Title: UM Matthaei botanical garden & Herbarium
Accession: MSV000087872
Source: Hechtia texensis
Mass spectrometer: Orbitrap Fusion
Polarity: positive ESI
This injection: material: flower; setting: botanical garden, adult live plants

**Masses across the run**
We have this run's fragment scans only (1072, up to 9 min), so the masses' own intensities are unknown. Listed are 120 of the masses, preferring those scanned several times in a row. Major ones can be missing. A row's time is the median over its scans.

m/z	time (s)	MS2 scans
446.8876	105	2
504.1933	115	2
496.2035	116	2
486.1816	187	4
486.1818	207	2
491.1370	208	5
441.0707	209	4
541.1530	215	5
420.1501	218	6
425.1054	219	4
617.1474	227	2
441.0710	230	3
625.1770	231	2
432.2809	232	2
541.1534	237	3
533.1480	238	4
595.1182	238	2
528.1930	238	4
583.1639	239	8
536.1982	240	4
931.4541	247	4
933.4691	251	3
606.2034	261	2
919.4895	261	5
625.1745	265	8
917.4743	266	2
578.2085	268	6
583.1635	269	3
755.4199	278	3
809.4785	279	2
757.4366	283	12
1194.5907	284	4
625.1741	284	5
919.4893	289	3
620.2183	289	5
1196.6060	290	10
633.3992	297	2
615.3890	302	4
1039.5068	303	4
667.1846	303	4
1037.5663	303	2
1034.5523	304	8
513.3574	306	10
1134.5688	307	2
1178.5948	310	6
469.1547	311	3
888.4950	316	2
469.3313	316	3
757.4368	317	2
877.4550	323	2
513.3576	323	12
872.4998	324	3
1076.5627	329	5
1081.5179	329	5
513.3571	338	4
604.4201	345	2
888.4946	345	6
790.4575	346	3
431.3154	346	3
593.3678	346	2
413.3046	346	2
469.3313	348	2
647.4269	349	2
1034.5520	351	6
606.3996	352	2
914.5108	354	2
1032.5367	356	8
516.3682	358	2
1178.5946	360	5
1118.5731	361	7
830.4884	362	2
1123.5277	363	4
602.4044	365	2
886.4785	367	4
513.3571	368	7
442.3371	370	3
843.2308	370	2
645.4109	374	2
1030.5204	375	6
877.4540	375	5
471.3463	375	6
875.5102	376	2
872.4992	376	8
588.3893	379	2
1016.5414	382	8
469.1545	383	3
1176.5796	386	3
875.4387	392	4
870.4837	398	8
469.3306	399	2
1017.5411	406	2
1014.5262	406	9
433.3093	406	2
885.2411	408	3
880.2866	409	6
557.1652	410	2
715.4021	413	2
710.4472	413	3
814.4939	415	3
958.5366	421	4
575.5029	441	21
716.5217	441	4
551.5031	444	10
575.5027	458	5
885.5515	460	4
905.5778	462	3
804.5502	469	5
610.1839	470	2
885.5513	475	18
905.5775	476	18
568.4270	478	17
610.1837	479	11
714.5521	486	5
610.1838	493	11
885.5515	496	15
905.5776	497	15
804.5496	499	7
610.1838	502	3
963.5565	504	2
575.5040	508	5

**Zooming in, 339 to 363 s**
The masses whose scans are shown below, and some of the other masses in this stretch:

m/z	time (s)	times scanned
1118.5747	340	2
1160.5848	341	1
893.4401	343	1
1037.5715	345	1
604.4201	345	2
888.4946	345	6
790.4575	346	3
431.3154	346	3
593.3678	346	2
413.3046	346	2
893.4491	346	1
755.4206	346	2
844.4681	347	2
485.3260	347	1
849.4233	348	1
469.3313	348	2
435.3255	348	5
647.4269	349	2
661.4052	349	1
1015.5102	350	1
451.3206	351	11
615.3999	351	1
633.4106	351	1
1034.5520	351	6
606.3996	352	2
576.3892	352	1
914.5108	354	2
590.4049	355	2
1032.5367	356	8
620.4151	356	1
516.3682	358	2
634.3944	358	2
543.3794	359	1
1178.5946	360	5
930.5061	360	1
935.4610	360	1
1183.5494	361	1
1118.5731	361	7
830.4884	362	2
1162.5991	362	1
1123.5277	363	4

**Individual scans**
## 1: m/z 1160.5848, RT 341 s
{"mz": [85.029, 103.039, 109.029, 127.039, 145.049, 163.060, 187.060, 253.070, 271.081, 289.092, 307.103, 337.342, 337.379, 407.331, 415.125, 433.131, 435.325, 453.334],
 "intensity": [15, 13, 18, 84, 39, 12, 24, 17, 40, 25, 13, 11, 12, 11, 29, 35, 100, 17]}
Ion formula C54H91NNaO24+; adduct and structure open. This ion alone may not settle the call.
Annotated peaks: 85.029: C4H5O2+; 103.039: C4H7O3+; 109.029: C6H5O2+; 145.049: C6H9O4+; 163.060: C6H11O5+; 187.060: C8H11O5+; 253.070: C12H13O6+; 271.081: C12H15O7+; 289.092: C12H17O8+; 307.103: C12H19O9+; 415.125: C18H23O11+; 433.131: C16H26NaO12+

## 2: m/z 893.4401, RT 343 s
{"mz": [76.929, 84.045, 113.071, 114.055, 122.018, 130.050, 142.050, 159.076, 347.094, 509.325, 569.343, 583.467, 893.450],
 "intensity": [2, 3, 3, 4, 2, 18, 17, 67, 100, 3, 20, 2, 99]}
Tentative composition C44H68NaO17+. The selected precursor is its M+2 isotope peak.

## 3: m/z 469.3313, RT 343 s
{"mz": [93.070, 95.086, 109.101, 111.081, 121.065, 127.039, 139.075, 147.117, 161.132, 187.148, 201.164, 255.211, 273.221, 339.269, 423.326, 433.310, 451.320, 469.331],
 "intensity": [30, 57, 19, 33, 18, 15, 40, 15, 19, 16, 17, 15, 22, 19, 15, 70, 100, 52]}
Ion formula C30H45O4+; adduct and structure open.
Annotated peaks: 93.070: C7H9+; 95.086: C7H11+; 109.101: C8H13+; 111.081: C7H11O+; 121.065: C8H9O+; 139.075: C8H11O2+; 147.117: C11H15+; 161.132: C12H17+; 187.148: C14H19+; 201.164: C15H21+; 255.211: C19H27+; 273.221: C19H29O+; 339.269: C24H35O+; 423.326: C29H43O2+; 433.310: C30H41O2+; 451.320: C30H43O3+; 469.331: precursor

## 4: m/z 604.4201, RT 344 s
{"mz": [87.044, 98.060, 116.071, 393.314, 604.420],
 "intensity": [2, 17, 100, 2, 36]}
Ion formula C35H58NO7+; adduct and structure open.
Annotated peaks: 98.060: C5H8NO+; 116.071: C5H10NO2+; 604.420: precursor

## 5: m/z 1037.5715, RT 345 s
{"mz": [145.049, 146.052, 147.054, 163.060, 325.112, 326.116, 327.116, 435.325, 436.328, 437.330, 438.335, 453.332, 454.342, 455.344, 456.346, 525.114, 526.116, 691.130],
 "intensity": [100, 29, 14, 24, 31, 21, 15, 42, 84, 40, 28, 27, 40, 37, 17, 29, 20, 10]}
Tentative composition C50H86NO21+. The selected precursor is its M+1 isotope peak.

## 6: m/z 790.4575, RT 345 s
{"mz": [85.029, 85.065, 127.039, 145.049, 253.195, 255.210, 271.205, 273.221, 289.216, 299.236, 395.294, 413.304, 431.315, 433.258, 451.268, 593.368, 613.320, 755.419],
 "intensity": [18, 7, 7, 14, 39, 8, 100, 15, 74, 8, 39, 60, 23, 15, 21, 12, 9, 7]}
C39H68NO15+; most likely C39H64O15 as [M+NH4]+. No structure assigned. Class: Steroids and steroid derivatives.
Annotated peaks: 85.029: C4H5O2+; 85.065: C5H9O+; 145.049: C6H9O4+; 253.195: C19H25+; 255.210: C19H27+; 271.205: C19H27O+; 273.221: C19H29O+; 289.216: C19H29O2+; 299.236: C21H31O+; 395.294: C27H39O2+; 413.304: C27H41O3+; 431.315: C27H43O4+; 433.258: C25H37O6+; 451.268: C25H39O7+; 593.368: C33H53O9+; 613.320: C31H49O12+; 755.419: C39H63O14+

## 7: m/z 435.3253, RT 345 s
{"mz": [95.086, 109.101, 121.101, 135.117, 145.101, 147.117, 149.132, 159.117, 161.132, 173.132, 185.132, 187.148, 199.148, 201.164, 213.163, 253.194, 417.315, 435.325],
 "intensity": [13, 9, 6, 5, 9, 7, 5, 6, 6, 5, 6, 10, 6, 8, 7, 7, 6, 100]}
Ion formula C30H43O2+; adduct and structure open.
Annotated peaks: 95.086: C7H11+; 109.101: C8H13+; 121.101: C9H13+; 135.117: C10H15+; 145.101: C11H13+; 147.117: C11H15+; 149.132: C11H17+; 159.117: C12H15+; 161.132: C12H17+; 173.132: C13H17+; 185.132: C14H17+; 187.148: C14H19+; 199.148: C15H19+; 201.164: C15H21+; 213.163: C16H21+; 417.315: C30H41O+; 435.325: precursor

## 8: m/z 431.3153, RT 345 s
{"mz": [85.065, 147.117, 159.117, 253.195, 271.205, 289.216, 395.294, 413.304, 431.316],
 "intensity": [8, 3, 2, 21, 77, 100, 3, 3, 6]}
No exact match. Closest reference: Chlorogenin, CC1CCC2(OC1)OC1CC3C4CC(O)C5CC(O)CCC5(C)C4CCC3(C)C1C2C ([M+H]+ 433.3312), shifted by -2.0157 (-H2). That gives C27H42O4 ([M+H]+). Likely change: two fewer hydrogens (one more ring or double bond). The link is tentative.
Annotated peaks: 159.117: C12H15+; 253.195: C19H25+; 271.205: C19H27O+; 289.216: C19H29O2+; 395.294: C27H39O2+; 413.304: C27H41O3+; 431.316: precursor

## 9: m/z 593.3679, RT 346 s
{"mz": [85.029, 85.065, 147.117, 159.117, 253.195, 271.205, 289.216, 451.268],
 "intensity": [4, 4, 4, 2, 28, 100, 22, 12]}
C33H53O9+; most likely C33H52O9 as [M+H]+. No structure assigned. Class: Steroids and steroid derivatives.
Annotated peaks: 85.065: C5H9O+; 253.195: C19H25+; 271.205: C19H27O+; 289.216: C19H29O2+; 451.268: C25H39O7+

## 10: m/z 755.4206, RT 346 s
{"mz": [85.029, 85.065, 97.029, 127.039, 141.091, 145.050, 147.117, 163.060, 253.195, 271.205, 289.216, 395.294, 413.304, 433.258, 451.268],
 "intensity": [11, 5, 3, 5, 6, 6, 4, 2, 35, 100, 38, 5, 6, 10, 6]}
Elutes with scan 6, and together they fit one molecule, C39H64O15, as [M+NH4]+ there and [M+H-H2O]+ here. So this ion is probably C39H63O14+.
Annotated peaks: 85.029: C4H5O2+; 85.065: C5H9O+; 141.091: C8H13O2+; 145.050: C6H9O4+; 253.195: C19H25+; 271.205: C19H27O+; 289.216: C19H29O2+; 395.294: C27H39O2+; 413.304: C27H41O3+; 433.258: C25H37O6+; 451.268: C25H39O7+

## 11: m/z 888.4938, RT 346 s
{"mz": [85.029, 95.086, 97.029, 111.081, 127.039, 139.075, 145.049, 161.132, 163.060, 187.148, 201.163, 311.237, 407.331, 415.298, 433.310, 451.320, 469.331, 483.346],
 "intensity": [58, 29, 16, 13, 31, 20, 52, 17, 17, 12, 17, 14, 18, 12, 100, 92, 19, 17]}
C44H74NO17+; most likely C44H70O17 as [M+NH4]+. No structure assigned.
Annotated peaks: 85.029: C4H5O2+; 95.086: C7H11+; 97.029: C5H5O2+; 111.081: C7H11O+; 139.075: C8H11O2+; 145.049: C6H9O4+; 161.132: C12H17+; 163.060: C6H11O5+; 187.148: C14H19+; 201.163: C15H21+; 311.237: C22H31O+; 407.331: C29H43O+; 415.298: C30H39O+; 433.310: C30H41O2+; 451.320: C30H43O3+; 469.331: C30H45O4+; 483.346: C31H47O4+

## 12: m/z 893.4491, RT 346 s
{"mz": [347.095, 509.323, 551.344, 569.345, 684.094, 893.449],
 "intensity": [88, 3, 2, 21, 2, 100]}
Appears at about the same time as scan 11, and the two masses fit one molecule, C44H70O17, as [M+NH4]+ there and [M+Na]+ here. The ion is then C44H70NaO17+.
Annotated peaks: 347.095: C12H20NaO10+; 569.345: C32H50NaO7+; 893.449: precursor

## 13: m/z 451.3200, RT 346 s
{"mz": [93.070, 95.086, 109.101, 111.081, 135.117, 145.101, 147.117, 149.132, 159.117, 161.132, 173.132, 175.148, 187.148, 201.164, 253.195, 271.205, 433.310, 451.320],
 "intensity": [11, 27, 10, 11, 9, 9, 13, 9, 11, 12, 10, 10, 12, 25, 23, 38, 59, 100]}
Ion formula C30H43O3+; adduct and structure open.
Annotated peaks: 93.070: C7H9+; 95.086: C7H11+; 109.101: C8H13+; 111.081: C7H11O+; 135.117: C10H15+; 145.101: C11H13+; 147.117: C11H15+; 149.132: C11H17+; 159.117: C12H15+; 161.132: C12H17+; 173.132: C13H17+; 175.148: C13H19+; 187.148: C14H19+; 201.164: C15H21+; 253.195: C19H25+; 271.205: C19H27O+; 433.310: C30H41O2+; 451.320: precursor

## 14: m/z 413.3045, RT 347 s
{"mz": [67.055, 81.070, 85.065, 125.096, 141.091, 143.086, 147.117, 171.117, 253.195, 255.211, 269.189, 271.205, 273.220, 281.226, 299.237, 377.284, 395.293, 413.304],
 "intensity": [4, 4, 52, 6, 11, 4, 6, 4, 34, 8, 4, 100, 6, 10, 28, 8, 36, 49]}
Appears at about the same time as scan 8, and the two masses fit one molecule, C27H42O4, as [M+H]+ there and [M+H-H2O]+ here. That would make the ion C27H41O3+.
Annotated peaks: 67.055: C5H7+; 81.070: C6H9+; 85.065: C5H9O+; 125.096: C8H13O+; 141.091: C8H13O2+; 143.086: C11H11+; 147.117: C11H15+; 171.117: C13H15+; 253.195: C19H25+; 255.211: C19H27+; 269.189: C19H25O+; 271.205: C19H27O+; 281.226: C21H29+; 299.237: C21H31O+; 377.284: C27H37O+; 395.293: C27H39O2+; 413.304: precursor

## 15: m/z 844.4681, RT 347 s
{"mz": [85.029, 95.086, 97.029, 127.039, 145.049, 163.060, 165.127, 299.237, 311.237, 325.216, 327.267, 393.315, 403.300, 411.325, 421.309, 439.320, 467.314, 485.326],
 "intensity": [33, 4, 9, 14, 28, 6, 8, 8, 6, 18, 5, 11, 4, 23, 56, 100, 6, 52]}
Tentatively CC1CCC2(C(=O)OC3OC(COC4OC(CO)C(O)C(O)C4O)C(O)C(O)C3O)CCC3(C)C(=CCC4C5(C)CCC(O)C(C)(C(=O)O)C5CCC43C)C2C1(C)O or a related isomer (C42H66O16, [M+NH4]+). Class: Prenol lipids.
Annotated peaks: 85.029: C4H5O2+; 95.086: C7H11+; 97.029: C5H5O2+; 145.049: C6H9O4+; 163.060: C6H11O5+; 165.127: C11H17O+; 299.237: C21H31O+; 311.237: C22H31O+; 325.216: C22H29O2+; 327.267: C23H35O+; 393.315: C28H41O+; 411.325: C28H43O2+; 421.309: C29H41O2+; 439.320: C29H43O3+; 467.314: C30H43O4+; 485.326: C30H45O5+

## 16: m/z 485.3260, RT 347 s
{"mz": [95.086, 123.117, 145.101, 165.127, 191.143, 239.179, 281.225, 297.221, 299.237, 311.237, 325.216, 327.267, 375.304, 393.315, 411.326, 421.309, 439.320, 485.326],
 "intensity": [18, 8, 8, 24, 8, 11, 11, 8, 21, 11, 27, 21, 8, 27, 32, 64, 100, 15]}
Ion formula C30H45O5+; adduct and structure open.
Annotated peaks: 95.086: C7H11+; 123.117: C9H15+; 145.101: C11H13+; 165.127: C11H17O+; 191.143: C13H19O+; 239.179: C18H23+; 297.221: C21H29O+; 299.237: C21H31O+; 311.237: C22H31O+; 325.216: C22H29O2+; 327.267: C23H35O+; 375.304: C28H39+; 393.315: C28H41O+; 411.326: C28H43O2+; 421.309: C29H41O2+; 439.320: C29H43O3+; 485.326: precursor

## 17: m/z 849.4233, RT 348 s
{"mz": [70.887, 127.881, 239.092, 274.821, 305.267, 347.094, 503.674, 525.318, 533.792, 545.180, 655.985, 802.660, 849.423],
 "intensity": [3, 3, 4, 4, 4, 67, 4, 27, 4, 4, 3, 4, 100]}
Elutes with scan 15, and the two masses fit one molecule, C42H66O16, as [M+NH4]+ there and [M+Na]+ here. So this ion is probably C42H66NaO16+.
Annotated peaks: 239.092: C12H15O5+; 347.094: C12H20NaO10+; 525.318: C30H46NaO6+; 849.423: precursor

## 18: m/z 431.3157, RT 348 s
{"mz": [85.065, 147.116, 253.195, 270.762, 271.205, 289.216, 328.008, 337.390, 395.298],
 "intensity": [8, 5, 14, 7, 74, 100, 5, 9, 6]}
C27H43O4+; most likely C27H42O4 as [M+H]+. No structure assigned.
Possible structures for C27H42O4 [M+H]+ (probability): 1beta-Hydroxycrabbogenin, C=C1CCC2(OC1)OC1CC3C4CCC5CC(O)CC(O)C5(C)C4CCC3(C)C1C2C (10%); CC1C2C(CC3C4CCC5CC(O)CCC5(C)C4C=CC32C)OC12CCC(C)(O)CO2 (3%); none of these (87%)
Annotated peaks: 85.065: C5H9O+; 147.116: C11H15+; 253.195: C19H25+; 271.205: C19H27O+; 289.216: C19H29O2+

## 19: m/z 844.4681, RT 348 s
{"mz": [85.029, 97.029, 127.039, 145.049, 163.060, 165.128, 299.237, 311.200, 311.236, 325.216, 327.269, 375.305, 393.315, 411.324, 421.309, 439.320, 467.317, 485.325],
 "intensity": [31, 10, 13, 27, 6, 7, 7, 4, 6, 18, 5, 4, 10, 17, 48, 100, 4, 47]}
Tentatively CC1CCC2(C(=O)OC3OC(COC4OC(CO)C(O)C(O)C4O)C(O)C(O)C3O)CCC3(C)C(=CCC4C5(C)CCC(O)C(C)(C(=O)O)C5CCC43C)C2C1(C)O or a related isomer (C42H66O16, [M+NH4]+). Class: Prenol lipids.
Annotated peaks: 85.029: C4H5O2+; 97.029: C5H5O2+; 145.049: C6H9O4+; 163.060: C6H11O5+; 165.128: C11H17O+; 299.237: C21H31O+; 311.236: C22H31O+; 325.216: C22H29O2+; 327.269: C23H35O+; 393.315: C28H41O+; 421.309: C29H41O2+; 439.320: C29H43O3+; 485.325: C30H45O5+

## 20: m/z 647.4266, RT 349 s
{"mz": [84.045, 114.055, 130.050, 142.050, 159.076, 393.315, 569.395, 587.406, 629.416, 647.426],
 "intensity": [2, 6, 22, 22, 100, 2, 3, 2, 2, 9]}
Tentative composition C36H59N2O8+. Class: Carboxylic acids and derivatives.
Annotated peaks: 114.055: C5H8NO2+; 130.050: C5H8NO3+; 142.050: C6H8NO3+; 159.076: C6H11N2O3+; 647.426: precursor

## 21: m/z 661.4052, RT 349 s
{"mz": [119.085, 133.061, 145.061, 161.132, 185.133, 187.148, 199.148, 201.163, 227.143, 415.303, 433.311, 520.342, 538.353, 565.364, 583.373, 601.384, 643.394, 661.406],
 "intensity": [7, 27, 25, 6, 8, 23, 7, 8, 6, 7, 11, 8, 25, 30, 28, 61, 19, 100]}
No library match. Ranked ion formulas (unconfirmed): C36H57N2O9+, score 0.46. Neutral losses: H2O to 643.394, C2H4O2 to 601.384. Fragments with one fitting formula: 161.132 C12H17+, 145.061 C5H9N2O3+, 119.085 C9H11+.

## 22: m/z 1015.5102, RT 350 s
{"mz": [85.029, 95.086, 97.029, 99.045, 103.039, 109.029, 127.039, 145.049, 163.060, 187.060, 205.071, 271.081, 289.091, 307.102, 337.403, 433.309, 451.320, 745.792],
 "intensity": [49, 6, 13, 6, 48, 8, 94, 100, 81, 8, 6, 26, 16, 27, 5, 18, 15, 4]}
Tentative composition C50H79O21+.
Annotated peaks: 85.029: C4H5O2+; 95.086: C7H11+; 97.029: C5H5O2+; 99.045: C5H7O2+; 103.039: C4H7O3+; 109.029: C6H5O2+; 145.049: C6H9O4+; 163.060: C6H11O5+; 187.060: C8H11O5+; 205.071: C8H13O6+; 271.081: C12H15O7+; 289.091: C12H17O8+; 307.102: C12H19O9+; 433.309: C30H41O2+; 451.320: C30H43O3+

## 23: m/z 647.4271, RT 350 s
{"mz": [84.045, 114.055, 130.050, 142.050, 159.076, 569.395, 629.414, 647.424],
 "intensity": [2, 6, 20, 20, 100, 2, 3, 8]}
Tentative composition C36H59N2O8+. Class: Carboxylic acids and derivatives.
Annotated peaks: 114.055: C5H8NO2+; 130.050: C5H8NO3+; 142.050: C6H8NO3+; 159.076: C6H11N2O3+; 647.424: precursor

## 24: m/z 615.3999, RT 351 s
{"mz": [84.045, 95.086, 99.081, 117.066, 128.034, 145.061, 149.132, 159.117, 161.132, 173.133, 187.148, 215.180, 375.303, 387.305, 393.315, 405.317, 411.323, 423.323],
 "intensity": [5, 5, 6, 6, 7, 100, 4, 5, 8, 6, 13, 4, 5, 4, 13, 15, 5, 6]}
Tentative composition C35H55N2O7+.
Annotated peaks: 84.045: C4H6NO+; 95.086: C7H11+; 99.081: C6H11O+; 117.066: C4H9N2O2+; 128.034: C5H6NO3+; 145.061: C5H9N2O3+; 149.132: C11H17+; 159.117: C12H15+; 161.132: C12H17+; 173.133: C13H17+; 187.148: C14H19+; 215.180: C16H23+; 375.303: C23H39N2O2+; 387.305: C29H39+; 393.315: C28H41O+; 405.317: C29H41O+; 411.323: C23H43N2O4+; 423.323: C24H43N2O4+

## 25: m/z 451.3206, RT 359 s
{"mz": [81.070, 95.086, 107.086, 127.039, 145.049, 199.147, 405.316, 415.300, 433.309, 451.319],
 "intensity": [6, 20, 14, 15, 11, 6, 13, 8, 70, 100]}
Ion formula C30H43O3+; adduct and structure open. Class: Prenol lipids.
Annotated peaks: 81.070: C6H9+; 95.086: C7H11+; 107.086: C8H11+; 405.316: C29H41O+; 415.300: C30H39O+; 433.309: C30H41O2+; 451.319: precursor

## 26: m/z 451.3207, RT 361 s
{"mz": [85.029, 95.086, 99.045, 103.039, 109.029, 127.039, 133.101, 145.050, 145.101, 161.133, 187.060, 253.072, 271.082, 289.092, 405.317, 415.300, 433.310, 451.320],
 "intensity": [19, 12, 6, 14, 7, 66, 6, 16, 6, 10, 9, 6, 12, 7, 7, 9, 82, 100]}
Formula only (level 4): ion C30H43O3+; adduct uncertain.
Annotated peaks: 85.029: C4H5O2+; 95.086: C7H11+; 99.045: C5H7O2+; 103.039: C4H7O3+; 109.029: C6H5O2+; 133.101: C10H13+; 145.101: C11H13+; 161.133: C12H17+; 405.317: C29H41O+; 415.300: C30H39O+; 433.310: C30H41O2+; 451.320: precursor

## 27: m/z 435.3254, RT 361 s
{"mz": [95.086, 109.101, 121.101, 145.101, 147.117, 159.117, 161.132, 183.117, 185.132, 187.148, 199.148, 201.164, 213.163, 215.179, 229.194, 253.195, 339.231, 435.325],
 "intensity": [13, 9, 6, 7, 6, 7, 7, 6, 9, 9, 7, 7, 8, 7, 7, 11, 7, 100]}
Ion formula C30H43O2+; adduct and structure open.
Annotated peaks: 95.086: C7H11+; 109.101: C8H13+; 121.101: C9H13+; 145.101: C11H13+; 147.117: C11H15+; 159.117: C12H15+; 161.132: C12H17+; 183.117: C14H15+; 185.132: C14H17+; 187.148: C14H19+; 199.148: C15H19+; 201.164: C15H21+; 213.163: C16H21+; 215.179: C16H23+; 229.194: C17H25+; 253.195: C19H25+; 339.231: C23H31O2+; 435.325: precursor

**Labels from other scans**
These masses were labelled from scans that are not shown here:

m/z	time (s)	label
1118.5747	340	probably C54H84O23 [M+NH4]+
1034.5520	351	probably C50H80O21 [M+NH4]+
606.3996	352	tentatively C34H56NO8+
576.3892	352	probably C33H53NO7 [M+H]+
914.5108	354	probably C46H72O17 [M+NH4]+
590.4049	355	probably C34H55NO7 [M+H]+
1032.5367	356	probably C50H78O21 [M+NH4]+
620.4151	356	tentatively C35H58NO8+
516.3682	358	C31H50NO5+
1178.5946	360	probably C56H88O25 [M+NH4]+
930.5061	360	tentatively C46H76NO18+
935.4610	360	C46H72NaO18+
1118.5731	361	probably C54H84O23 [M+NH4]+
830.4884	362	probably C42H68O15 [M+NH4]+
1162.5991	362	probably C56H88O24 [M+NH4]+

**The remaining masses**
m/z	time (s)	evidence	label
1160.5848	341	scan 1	probably C54H91NNaO24+
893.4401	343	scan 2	perhaps an isotope peak of C44H68NaO17+
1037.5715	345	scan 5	perhaps an isotope peak of C50H86NO21+
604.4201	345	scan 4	C35H58NO7+
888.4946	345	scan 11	probably C44H70O17 [M+NH4]+
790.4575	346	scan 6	probably C39H64O15 [M+NH4]+
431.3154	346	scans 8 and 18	probably C27H42O4 [M+H]+
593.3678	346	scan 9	probably C33H52O9 [M+H]+
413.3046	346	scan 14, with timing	probably [M+H-H2O]+ of the molecule that gives 431.3154 (C27H42O4)
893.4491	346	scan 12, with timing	probably [M+Na]+ of the molecule that gives 888.4946 (C44H70O17)
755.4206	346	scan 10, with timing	probably [M+H-H2O]+ of the molecule that gives 790.4575 (C39H64O15)
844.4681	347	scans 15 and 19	tentatively CC1CCC2(C(=O)OC3OC(COC4OC(CO)C(O)C(O)C4O)C(O)C(O)C3O)CCC3(C)C(=CCC4C5(C)CCC(O)C(C)(C(=O)O)C5CCC43C)C2C1(C)O or an isomer, C42H66O16 [M+NH4]+
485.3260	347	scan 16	C30H45O5+
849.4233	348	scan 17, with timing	probably [M+Na]+ of the molecule that gives 844.4681 (C42H66O16)
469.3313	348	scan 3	C30H45O4+
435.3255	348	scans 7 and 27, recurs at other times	C30H43O2+ (perhaps background, or a peak's tail)
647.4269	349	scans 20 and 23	tentatively C36H59N2O8+
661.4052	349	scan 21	unassigned
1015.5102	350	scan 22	tentatively C50H79O21+
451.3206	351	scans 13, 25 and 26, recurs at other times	C30H43O3+ (perhaps background, or a peak's tail)
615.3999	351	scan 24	tentatively C35H55N2O7+
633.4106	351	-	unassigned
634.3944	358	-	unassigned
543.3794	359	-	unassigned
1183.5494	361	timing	probably [M+Na]+ of the molecule that gives 1178.5946 (C56H88O25)
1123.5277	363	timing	probably [M+Na]+ of the molecule that gives 1118.5731 (C54H84O23)

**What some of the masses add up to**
- At 345 s, 2 masses probably come from one molecule, C44H70O17: 888.4946 [M+NH4]+ and 893.4491 [M+Na]+.
- At 346 s, 2 masses probably come from one molecule, C39H64O15: 790.4575 [M+NH4]+ and 755.4206 [M+H-H2O]+.
- At 346 s, 2 masses probably come from one molecule, C27H42O4: 431.3154 [M+H]+ and 413.3046 [M+H-H2O]+.
- At 347 s, 2 masses probably come from one molecule, tentatively CC1CCC2(C(=O)OC3OC(COC4OC(CO)C(O)C(O)C4O)C(O)C(O)C3O)CCC3(C)C(=CCC4C5(C)CCC(O)C(C)(C(=O)O)C5CCC43C)C2C1(C)O or an isomer (C42H66O16): 844.4681 [M+NH4]+ and 849.4233 [M+Na]+.
- At 360 s, 2 masses probably come from one molecule, C56H88O25: 1178.5946 [M+NH4]+ and 1183.5494 [M+Na]+.
- At 361 s, 2 masses probably come from one molecule, C54H84O23: 1118.5731 [M+NH4]+ and 1123.5277 [M+Na]+.